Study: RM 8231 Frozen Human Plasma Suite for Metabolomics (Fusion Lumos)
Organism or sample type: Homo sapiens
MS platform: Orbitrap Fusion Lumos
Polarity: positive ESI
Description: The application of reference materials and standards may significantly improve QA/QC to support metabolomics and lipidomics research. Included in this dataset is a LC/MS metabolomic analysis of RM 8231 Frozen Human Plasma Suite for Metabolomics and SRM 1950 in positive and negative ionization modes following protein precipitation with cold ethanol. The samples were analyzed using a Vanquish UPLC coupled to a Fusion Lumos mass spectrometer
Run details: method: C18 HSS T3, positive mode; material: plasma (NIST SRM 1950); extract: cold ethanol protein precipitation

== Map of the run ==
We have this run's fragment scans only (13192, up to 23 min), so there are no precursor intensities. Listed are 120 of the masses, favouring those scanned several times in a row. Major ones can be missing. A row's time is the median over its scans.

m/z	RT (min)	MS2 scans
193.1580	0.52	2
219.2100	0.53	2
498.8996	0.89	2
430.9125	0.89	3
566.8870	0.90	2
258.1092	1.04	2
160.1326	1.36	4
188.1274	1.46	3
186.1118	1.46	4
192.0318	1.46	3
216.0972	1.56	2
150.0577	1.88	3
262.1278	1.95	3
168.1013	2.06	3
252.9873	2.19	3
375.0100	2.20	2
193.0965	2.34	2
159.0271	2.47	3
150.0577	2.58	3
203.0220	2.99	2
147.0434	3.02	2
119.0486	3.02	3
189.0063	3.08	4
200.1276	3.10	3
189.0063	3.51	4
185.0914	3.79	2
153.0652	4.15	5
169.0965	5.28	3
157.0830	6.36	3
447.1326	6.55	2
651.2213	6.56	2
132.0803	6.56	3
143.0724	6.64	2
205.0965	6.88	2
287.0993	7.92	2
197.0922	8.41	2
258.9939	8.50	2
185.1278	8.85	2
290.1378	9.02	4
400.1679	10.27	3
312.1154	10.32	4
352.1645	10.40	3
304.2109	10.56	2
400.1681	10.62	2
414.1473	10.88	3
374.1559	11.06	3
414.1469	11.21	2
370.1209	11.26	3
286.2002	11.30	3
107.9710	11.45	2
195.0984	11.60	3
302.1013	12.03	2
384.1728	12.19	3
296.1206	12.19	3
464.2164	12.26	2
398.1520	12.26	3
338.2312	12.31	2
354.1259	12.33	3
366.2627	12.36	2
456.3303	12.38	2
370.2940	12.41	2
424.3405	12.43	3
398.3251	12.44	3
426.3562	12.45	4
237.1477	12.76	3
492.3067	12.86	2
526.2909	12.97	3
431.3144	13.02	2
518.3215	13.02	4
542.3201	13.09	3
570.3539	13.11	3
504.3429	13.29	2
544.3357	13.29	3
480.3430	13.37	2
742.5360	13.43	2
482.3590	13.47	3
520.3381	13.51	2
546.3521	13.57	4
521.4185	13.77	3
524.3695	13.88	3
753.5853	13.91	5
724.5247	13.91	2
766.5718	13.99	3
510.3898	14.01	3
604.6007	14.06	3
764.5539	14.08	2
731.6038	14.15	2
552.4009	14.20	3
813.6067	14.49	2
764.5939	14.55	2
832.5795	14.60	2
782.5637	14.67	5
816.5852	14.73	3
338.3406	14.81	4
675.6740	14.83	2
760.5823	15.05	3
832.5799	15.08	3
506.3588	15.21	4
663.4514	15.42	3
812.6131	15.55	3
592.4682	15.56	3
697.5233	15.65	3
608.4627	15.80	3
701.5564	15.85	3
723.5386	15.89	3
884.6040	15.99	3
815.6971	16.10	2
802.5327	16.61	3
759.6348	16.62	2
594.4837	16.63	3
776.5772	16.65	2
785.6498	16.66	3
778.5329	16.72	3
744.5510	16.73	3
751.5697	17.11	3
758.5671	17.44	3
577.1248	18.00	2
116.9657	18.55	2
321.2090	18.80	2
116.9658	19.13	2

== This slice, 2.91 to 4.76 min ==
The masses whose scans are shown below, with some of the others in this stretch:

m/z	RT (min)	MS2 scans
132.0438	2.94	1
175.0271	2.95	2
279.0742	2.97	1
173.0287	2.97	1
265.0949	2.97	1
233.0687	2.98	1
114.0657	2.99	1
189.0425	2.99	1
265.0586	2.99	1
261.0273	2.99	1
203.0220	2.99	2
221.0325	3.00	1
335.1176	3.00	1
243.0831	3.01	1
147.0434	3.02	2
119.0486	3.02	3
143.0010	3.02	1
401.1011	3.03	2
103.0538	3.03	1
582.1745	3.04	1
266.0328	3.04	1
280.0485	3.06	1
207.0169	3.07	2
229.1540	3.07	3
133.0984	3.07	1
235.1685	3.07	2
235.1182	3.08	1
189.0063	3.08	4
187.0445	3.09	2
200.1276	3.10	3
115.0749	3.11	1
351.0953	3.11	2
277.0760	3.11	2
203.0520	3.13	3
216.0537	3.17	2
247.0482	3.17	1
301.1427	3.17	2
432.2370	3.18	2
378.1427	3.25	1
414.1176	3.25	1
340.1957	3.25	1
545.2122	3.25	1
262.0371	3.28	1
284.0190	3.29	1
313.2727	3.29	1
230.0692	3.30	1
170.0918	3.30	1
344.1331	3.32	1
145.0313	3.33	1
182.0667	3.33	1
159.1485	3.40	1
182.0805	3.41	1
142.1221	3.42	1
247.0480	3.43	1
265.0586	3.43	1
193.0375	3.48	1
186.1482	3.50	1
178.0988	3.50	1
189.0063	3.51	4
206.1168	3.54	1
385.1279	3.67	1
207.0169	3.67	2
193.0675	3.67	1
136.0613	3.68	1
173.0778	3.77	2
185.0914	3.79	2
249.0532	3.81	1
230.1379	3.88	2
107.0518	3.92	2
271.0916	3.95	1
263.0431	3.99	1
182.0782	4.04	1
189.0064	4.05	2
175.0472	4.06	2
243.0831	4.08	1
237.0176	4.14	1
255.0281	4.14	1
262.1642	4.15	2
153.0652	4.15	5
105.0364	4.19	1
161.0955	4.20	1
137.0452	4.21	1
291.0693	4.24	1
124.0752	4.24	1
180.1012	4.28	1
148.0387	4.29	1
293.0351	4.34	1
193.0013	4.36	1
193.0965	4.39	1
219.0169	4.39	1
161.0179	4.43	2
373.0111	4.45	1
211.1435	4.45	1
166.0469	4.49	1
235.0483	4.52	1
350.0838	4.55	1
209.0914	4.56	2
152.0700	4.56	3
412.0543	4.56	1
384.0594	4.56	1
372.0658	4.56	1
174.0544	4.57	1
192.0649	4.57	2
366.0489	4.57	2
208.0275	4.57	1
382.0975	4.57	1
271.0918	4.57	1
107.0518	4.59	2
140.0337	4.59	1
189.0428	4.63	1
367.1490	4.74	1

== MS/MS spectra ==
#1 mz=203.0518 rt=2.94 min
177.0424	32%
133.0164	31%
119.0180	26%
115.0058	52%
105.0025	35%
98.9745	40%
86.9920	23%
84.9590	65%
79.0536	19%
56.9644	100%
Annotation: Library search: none. No confident formula. Small ions: 79.0536 C6H7+.

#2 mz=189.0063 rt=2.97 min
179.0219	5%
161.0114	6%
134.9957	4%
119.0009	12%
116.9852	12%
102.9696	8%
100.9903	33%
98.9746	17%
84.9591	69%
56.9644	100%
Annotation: Probably not a sample metabolite as such: calcium adduct ion, CaC5H9O5+. Estimated probability 0.97.

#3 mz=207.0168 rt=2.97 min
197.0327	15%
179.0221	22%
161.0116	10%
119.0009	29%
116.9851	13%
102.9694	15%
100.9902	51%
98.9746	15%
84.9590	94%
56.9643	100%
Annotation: Probably not a sample metabolite as such: calcium adduct ion, CaC5H11O6+. Estimated probability 0.72.

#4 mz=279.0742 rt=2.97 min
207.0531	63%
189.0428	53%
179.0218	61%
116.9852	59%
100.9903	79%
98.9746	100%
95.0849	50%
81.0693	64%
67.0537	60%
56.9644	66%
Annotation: Probably not a sample metabolite as such: calcium adduct ion, CaC9H19O7+. Estimated probability 0.57.

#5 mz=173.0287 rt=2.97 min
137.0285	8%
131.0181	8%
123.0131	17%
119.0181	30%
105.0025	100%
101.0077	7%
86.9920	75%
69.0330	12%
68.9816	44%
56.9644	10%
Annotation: Probably not a sample metabolite as such: magnesium adduct ion, MgC5H9O5+. Estimated probability 0.55.

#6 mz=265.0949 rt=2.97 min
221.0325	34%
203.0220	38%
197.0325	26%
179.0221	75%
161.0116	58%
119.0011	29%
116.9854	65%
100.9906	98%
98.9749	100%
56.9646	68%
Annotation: Probably not a sample metabolite as such: calcium adduct ion, CaC9H21O6+. Estimated probability 0.66.

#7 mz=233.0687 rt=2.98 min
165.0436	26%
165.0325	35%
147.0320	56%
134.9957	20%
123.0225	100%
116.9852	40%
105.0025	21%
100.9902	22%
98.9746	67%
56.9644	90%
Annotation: Probably not a sample metabolite as such: calcium adduct ion, CaC8H17O5+. Estimated probability 0.57.

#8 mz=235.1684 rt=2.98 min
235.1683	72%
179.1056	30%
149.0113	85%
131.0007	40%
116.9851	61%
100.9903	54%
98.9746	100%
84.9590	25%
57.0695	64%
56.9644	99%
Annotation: C15H23O2+; most likely C15H22O2 as [M+H]+. No structure assigned. Much of the strong signal is not assigned to this ion.

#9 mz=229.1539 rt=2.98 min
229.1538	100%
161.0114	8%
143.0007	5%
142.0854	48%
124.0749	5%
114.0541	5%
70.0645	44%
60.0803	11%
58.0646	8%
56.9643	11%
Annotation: Tentatively Tmap, CC(C(=O)N1CCCC1C(=O)[O-])[N+](C)(C)C (C11H21N2O3, [M]+). Estimated probability 0.68. Likely class: Carboxylic acids and derivatives.
Fragment ions: m/z 58.0646 C3H8N+; m/z 60.0803 C3H10N+; m/z 70.0645 C4H8N+; m/z 114.0541 C5H8NO2+; m/z 124.0749 C7H10NO+; m/z 142.0854 C7H12NO2+ (loss of C4H9NO); m/z 229.1538 C11H21N2O3+ precursor
Structure candidates for C11H20N2O3 [M]+, most likely first: Tmap, CC(C(=O)N1CCCC1C(=O)[O-])[N+](C)(C)C 0.68; other 0.32

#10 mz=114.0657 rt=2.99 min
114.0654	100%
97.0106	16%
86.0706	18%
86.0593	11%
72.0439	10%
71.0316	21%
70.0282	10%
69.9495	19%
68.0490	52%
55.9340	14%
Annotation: C4H8N3O+; most likely C4H7N3O as [M+H]+. No structure assigned.

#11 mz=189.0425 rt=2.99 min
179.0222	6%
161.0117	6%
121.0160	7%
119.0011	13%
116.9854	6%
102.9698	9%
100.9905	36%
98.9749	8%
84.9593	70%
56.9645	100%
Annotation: Probably not a sample metabolite as such: calcium adduct ion, CaC6H13O4+. Estimated probability 0.85.

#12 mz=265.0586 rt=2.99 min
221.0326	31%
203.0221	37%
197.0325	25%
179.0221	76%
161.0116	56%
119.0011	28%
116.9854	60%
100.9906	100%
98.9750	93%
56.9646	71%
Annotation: Probably not a sample metabolite as such: calcium adduct ion, CaC8H17O7+. Estimated probability 0.61.

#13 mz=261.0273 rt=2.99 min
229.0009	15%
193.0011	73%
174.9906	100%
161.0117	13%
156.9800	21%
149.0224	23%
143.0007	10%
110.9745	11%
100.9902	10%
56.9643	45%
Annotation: Probably not a sample metabolite as such: calcium adduct ion, CaC8H13O7+. Estimated probability 0.82.

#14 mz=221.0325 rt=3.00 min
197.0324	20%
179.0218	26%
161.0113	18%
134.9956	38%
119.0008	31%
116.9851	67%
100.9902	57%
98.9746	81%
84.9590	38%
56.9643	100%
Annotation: Probably not a sample metabolite as such: calcium adduct ion, CaC6H13O6+. Estimated probability 0.73.

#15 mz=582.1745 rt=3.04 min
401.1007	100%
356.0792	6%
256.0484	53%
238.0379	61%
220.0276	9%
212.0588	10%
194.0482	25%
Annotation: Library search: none. No confident formula.

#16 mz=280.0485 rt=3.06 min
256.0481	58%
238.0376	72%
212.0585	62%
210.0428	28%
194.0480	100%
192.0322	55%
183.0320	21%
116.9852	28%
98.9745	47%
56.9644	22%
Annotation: Probably not a sample metabolite as such: calcium adduct ion, CaC11H14NO5+. Estimated probability 0.72.

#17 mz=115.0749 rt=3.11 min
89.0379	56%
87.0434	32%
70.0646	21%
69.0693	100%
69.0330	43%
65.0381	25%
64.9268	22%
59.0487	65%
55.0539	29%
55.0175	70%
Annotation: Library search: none. No confident formula. Losses from the precursor: C2H4 to 87.0434, CH2O2 to 69.0693, C2H6O to 69.0330, C2H4O2 to 55.0539. Small ions: 87.0434 C4H7O2+, 70.0646 C4H8N+, 69.0693 C5H9+, 69.0330 C4H5O+, 59.0487 C3H7O+, 55.0539 C4H7+, 55.0175 C3H3O+. Often a marker: 70.0646 (proline immonium); isomers are possible.

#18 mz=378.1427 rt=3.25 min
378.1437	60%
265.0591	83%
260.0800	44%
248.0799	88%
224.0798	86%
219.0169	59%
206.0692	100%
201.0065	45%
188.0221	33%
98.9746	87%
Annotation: Likely metal adduct ion. Estimated probability 0.59.

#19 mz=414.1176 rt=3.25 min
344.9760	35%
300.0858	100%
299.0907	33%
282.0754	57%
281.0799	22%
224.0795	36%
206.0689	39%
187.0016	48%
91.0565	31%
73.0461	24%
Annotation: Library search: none. Candidate ion formulas, none certain: C16H25NNaO8S+, score 0.10. Losses from the precursor: C5H8O4 to 282.0754.

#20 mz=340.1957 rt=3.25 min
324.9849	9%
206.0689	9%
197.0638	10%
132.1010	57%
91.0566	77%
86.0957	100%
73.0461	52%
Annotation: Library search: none. No confident formula. Small ions: 132.1010 C6H14NO2+, 86.0957 C5H12N+. Often a marker: 86.0957 (leucine or isoleucine immonium); isomers are possible.

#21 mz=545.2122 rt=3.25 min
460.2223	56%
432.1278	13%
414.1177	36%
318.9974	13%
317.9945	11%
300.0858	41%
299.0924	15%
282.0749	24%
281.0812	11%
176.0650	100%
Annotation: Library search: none. No confident formula.

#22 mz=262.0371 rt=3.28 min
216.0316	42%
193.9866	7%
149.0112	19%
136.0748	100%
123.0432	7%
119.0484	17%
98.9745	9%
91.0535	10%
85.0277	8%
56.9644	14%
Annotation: [M+H]+ of C9H11NO6S, probably tyrosine O-sulfate, NC(Cc1ccc(OS(=O)(=O)O)cc1)C(=O)O. Estimated probability 0.73. Likely class: Carboxylic acids and derivatives.
Fragment ions: m/z 85.0277 C4H5O2+; m/z 91.0535 C7H7+ benzyl/tropylium; m/z 98.9745 H3O4S+; m/z 119.0484 C8H7O+; m/z 123.0432 C7H7O2+; m/z 136.0748 C8H10NO+ tyrosine immonium; m/z 216.0316 C8H10NO4S+ (loss of CH2O2)
Structure candidates for C9H11NO6S [M+H]+, most likely first: tyrosine O-sulfate, NC(Cc1ccc(OS(=O)(=O)O)cc1)C(=O)O 0.73; other 0.27

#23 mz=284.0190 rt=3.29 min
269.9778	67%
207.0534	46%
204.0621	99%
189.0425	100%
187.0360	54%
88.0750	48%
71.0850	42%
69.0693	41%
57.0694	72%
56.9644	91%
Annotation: Elutes with scan 22, and together they fit one molecule, C9H11NO6S, as [M+H]+ there and [M+Na]+ here. The ion is then C9H11NNaO6S+.

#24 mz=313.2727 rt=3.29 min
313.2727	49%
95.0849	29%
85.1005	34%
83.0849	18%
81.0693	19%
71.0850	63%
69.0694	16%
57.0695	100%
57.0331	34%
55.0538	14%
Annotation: Lipid MG 16:0 (C19H38O4, [M+H-H2O]+); chains and positions are not fixed. Estimated probability 0.92.
Fragment ions: m/z 55.0538 C4H7+; m/z 57.0331 C3H5O+; m/z 57.0695 C4H9+; m/z 69.0694 C5H9+; m/z 71.0850 C5H11+; m/z 81.0693 C6H9+; m/z 83.0849 C6H11+; m/z 85.1005 C6H13+; m/z 95.0849 C7H11+; m/z 313.2727 C19H37O3+ precursor

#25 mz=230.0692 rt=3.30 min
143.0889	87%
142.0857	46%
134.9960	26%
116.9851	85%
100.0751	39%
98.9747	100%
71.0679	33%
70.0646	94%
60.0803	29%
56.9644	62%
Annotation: Probably not a sample metabolite as such: calcium adduct ion, CaC8H16NO4+. Estimated probability 0.50.

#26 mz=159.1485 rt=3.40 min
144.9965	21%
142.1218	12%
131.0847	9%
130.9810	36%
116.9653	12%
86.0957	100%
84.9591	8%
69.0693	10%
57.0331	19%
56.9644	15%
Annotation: Tentatively C3:0 Cadaverine, CCC(=O)NCCCCCN (C8H18N2O, [M+H]+). Estimated probability 0.59.
Fragment ions: m/z 57.0331 C3H5O+; m/z 69.0693 C5H9+ (loss of C3H10N2O); m/z 86.0957 C5H12N+ (loss of C3H7NO); m/z 142.1218 C8H16NO+ (loss of NH3)
Structure candidates for C8H18N2O [M+H]+, most likely first: C3:0 Cadaverine, CCC(=O)NCCCCCN 0.59; other 0.41

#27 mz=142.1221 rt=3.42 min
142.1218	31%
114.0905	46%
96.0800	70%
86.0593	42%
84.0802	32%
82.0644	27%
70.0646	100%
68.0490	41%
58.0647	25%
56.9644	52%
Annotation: Comes out with scan 26, and the two masses fit one molecule, C8H18N2O, as [M+H]+ there and [M+H-NH3]+ here. So this ion is probably C8H16NO+.
Fragment ions: m/z 58.0647 C3H8N+ (loss of C5H8O); m/z 68.0490 C4H6N+ (loss of C4H10O); m/z 70.0646 C4H8N+ (loss of C4H8O); m/z 82.0644 C5H8N+ (loss of C3H8O); m/z 84.0802 C5H10N+ (loss of C3H6O); m/z 86.0593 C4H8NO+ (loss of C4H8); m/z 96.0800 C6H10N+ (loss of C2H6O); m/z 114.0905 C6H12NO+ (loss of C2H4); m/z 142.1218 C8H16NO+ precursor

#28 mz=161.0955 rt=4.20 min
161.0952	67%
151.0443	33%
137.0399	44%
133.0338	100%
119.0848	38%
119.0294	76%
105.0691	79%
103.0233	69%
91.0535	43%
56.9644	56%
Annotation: Ion formula C11H13O+; adduct and structure open. A better scan would help confirm this. Much of the strong signal is not assigned to this ion.

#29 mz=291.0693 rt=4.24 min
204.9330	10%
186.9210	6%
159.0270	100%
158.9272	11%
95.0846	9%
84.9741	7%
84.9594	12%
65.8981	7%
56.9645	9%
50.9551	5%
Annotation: Tentatively Inosine, O=c1nc[nH]c2c1ncn2C1OC(CO)C(O)C1O (C10H12N4O5, [M+Na]+). This ion alone may not settle the call. Estimated probability 0.50.
Fragment ions: m/z 95.0846 C7H11+; m/z 159.0270 C5H4N4NaO+

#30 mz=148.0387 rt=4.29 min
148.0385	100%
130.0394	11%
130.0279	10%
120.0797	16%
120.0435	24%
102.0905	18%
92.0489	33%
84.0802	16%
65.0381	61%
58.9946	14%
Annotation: Ion formula C8H6NO2+; adduct and structure open.

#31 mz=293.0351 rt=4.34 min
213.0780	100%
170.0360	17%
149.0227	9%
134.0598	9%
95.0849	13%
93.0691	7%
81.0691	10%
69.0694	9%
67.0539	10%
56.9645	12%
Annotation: Tentative composition C10H14ClN2O4S+. Estimated probability 0.58.
Fragment ions: m/z 67.0539 C5H7+; m/z 69.0694 C5H9+; m/z 81.0691 C6H9+; m/z 93.0691 C7H9+; m/z 95.0849 C7H11+; m/z 134.0598 C8H8NO+; m/z 149.0227 C8H5O3+; m/z 170.0360 C8H9ClNO+; m/z 213.0780 C10H14ClN2O+ (loss of SO3)
Structure candidates for C10H13ClN2O4S [M+H]+, most likely first: O=S(=O)(O)Oc1cc(N2CCNCC2)ccc1Cl (in silico) 0.11; O=S(=O)(O)Oc1ccc(N2CCNCC2)cc1Cl (in silico) 0.03; other 0.86

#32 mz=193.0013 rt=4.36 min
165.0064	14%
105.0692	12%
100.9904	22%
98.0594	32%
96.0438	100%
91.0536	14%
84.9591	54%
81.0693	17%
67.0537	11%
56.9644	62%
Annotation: Probably not a sample metabolite as such: calcium adduct ion, CaC4H9O6+. Estimated probability 0.77.

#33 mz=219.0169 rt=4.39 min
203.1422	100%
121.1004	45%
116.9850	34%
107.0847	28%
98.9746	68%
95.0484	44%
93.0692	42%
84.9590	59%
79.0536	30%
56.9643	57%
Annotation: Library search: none. No confident formula. Losses from the precursor: C6H10O5 to 56.9643.

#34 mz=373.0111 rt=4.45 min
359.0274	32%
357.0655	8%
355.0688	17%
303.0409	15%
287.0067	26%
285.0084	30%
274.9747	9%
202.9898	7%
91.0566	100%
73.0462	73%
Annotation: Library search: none. No confident formula.

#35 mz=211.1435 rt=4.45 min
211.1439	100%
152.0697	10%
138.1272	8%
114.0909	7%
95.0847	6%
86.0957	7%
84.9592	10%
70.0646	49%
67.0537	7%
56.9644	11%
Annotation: Likely Cyclo(proline-leucine), CC(C)CC1NC(=O)C2CCCN2C1=O or a close isomer (C11H18N2O2, [M+H]+). Estimated probability 0.80. Likely class: Carboxylic acids and derivatives.
Fragment ions: m/z 67.0537 C5H7+; m/z 70.0646 C4H8N+; m/z 86.0957 C5H12N+; m/z 95.0847 C7H11+; m/z 114.0909 C6H12NO+ (loss of C5H7NO); m/z 138.1272 C9H16N+ (loss of C2H3NO2); m/z 152.0697 C8H10NO2+ (loss of C3H9N); m/z 211.1439 C11H19N2O2+ precursor
Structure candidates for C11H18N2O2 [M+H]+, most likely first: Cyclo(proline-leucine), CC(C)CC1NC(=O)C2CCCN2C1=O 0.37; other 0.63

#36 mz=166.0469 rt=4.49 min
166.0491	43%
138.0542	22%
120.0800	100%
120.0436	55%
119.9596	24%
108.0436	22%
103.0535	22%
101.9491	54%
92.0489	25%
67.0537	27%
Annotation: Ion formula C6H9NNaO3+; adduct and structure open. This ion alone may not settle the call.

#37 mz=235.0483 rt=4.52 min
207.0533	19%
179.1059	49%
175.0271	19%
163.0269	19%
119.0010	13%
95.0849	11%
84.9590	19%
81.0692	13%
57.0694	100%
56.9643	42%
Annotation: Probably not a sample metabolite as such: calcium adduct ion, CaC7H15O6+. A better scan would help confirm this. Estimated probability 0.69.

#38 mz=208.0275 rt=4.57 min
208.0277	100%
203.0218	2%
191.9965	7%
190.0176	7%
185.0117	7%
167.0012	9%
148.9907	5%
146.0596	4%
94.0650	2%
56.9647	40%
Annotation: Probably not a sample metabolite as such: calcium adduct ion, CaC5H13N2O2Cl+. Estimated probability 0.75.

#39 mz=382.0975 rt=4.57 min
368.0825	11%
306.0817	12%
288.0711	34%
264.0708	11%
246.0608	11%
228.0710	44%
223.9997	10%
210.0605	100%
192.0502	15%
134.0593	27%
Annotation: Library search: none. No confident formula.

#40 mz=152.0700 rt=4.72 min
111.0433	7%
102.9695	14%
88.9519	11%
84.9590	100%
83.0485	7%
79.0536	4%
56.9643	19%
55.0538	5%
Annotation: Tentative composition C8H10NO2+. Much of the strong signal is not assigned to this ion.

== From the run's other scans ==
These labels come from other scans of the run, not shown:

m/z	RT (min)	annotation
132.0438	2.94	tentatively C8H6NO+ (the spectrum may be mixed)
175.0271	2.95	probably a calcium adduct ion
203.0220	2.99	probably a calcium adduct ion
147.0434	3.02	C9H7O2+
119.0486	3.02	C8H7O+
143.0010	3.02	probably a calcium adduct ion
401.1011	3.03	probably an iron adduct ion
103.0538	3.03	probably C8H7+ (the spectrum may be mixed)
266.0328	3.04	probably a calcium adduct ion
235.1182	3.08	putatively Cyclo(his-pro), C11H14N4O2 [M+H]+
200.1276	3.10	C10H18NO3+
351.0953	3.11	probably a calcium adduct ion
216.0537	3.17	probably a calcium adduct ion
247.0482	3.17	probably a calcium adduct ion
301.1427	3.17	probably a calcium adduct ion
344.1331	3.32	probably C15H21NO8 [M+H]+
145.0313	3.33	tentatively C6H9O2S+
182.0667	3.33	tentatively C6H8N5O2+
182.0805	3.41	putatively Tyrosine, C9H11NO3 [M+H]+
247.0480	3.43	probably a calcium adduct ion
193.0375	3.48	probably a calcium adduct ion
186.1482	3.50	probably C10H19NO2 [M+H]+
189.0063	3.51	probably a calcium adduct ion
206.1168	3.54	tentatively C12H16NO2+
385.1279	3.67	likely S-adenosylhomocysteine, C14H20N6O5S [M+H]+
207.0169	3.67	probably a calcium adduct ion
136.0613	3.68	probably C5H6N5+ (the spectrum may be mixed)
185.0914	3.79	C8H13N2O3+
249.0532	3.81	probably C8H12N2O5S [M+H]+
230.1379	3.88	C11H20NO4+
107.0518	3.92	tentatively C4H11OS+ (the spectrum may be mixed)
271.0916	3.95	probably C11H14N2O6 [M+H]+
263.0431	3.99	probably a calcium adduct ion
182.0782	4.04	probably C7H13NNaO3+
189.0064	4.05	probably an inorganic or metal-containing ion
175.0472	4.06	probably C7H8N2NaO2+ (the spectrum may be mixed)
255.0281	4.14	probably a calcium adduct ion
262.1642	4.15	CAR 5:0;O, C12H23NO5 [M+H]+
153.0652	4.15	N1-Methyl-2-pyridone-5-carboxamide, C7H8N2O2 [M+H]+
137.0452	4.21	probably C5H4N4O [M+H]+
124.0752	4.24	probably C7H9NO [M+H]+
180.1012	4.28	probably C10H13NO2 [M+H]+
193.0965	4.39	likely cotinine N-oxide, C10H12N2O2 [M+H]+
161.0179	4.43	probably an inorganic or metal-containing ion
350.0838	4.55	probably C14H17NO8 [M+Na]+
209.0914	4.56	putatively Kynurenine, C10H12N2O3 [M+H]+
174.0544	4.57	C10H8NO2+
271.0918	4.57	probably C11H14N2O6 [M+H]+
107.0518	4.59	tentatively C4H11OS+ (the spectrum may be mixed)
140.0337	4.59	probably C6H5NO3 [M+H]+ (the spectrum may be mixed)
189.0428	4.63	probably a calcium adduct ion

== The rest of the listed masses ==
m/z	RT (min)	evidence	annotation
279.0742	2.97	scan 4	probably a calcium adduct ion
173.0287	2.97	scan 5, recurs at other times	probably a magnesium adduct ion (perhaps background, or a peak's tail)
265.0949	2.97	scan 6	probably a calcium adduct ion
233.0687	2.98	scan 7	probably a calcium adduct ion
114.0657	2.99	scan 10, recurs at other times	probably C4H7N3O [M+H]+ (perhaps background, or a peak's tail)
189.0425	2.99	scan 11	probably a calcium adduct ion
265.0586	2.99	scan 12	probably a calcium adduct ion
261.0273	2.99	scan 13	probably a calcium adduct ion
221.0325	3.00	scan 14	probably a calcium adduct ion
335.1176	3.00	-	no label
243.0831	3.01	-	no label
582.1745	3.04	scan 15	no label
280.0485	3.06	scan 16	probably a calcium adduct ion
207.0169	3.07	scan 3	probably a calcium adduct ion
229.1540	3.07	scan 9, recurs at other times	tentatively Tmap, C11H21N2O3 [M]+ (perhaps background, or a peak's tail)
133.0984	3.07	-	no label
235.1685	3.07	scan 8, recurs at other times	probably C15H22O2 [M+H]+ (the spectrum may be mixed) (perhaps background, or a peak's tail)
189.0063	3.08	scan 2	probably a calcium adduct ion
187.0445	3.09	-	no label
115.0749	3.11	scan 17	no label
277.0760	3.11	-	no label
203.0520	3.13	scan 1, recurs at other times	no label (perhaps background, or a peak's tail)
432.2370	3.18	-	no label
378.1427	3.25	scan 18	probably a metal adduct ion
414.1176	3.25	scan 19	no label
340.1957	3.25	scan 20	no label
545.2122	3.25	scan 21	no label
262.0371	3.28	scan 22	likely tyrosine O-sulfate, C9H11NO6S [M+H]+
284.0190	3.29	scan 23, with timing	probably [M+Na]+ of the molecule that gives 262.0371 (likely tyrosine O-sulfate)
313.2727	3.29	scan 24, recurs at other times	MG 16:0, C19H38O4 [M+H-H2O]+ (perhaps background, or a peak's tail)
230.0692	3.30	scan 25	probably a calcium adduct ion
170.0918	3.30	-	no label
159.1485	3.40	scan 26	tentatively C3:0 Cadaverine, C8H18N2O [M+H]+
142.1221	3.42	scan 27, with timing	probably [M+H-NH3]+ of the molecule that gives 159.1485 (tentatively C3:0 Cadaverine)
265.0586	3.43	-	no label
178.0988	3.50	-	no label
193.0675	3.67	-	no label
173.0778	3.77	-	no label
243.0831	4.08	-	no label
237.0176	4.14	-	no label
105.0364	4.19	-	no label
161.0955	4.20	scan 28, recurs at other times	probably C11H13O+ (the spectrum may be mixed) (perhaps background, or a peak's tail)
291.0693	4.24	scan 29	tentatively Inosine, C10H12N4O5 [M+Na]+
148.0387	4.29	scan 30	probably C8H6NO2+
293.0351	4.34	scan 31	tentatively C10H14ClN2O4S+
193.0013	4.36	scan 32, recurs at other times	probably a calcium adduct ion (perhaps background, or a peak's tail)
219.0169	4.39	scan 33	no label
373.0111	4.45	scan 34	no label
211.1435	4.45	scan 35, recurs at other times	likely Cyclo(proline-leucine) or an isomer, C11H18N2O2 [M+H]+ (perhaps background, or a peak's tail)
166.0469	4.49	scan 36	probably C6H9NNaO3+
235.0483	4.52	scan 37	probably a calcium adduct ion
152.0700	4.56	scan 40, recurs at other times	tentatively C8H10NO2+ (the spectrum may be mixed) (perhaps background, or a peak's tail)
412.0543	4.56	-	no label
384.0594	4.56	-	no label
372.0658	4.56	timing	probably [M+2Na-H]+ of the molecule that gives 350.0838 (C14H17NO8)
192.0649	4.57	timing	probably [M+H-NH3]+ of the molecule that gives 209.0914 (putatively Kynurenine)
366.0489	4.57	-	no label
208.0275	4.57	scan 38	probably a calcium adduct ion
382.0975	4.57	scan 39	no label
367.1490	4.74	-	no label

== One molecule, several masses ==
- At 3.28 min, 2 masses probably come from one molecule, likely tyrosine O-sulfate (C9H11NO6S): 262.0371 [M+H]+ and 284.0190 [M+Na]+.
- At 3.40 min, 2 masses probably come from one molecule, tentatively C3:0 Cadaverine (C8H18N2O): 159.1485 [M+H]+ and 142.1221 [M+H-NH3]+.
- At 4.55 min, 2 masses probably come from one molecule, C14H17NO8: 350.0838 [M+Na]+ and 372.0658 [M+2Na-H]+.
- At 4.56 min, 2 masses probably come from one molecule, putatively Kynurenine (C10H12N2O3): 209.0914 [M+H]+ and 192.0649 [M+H-NH3]+.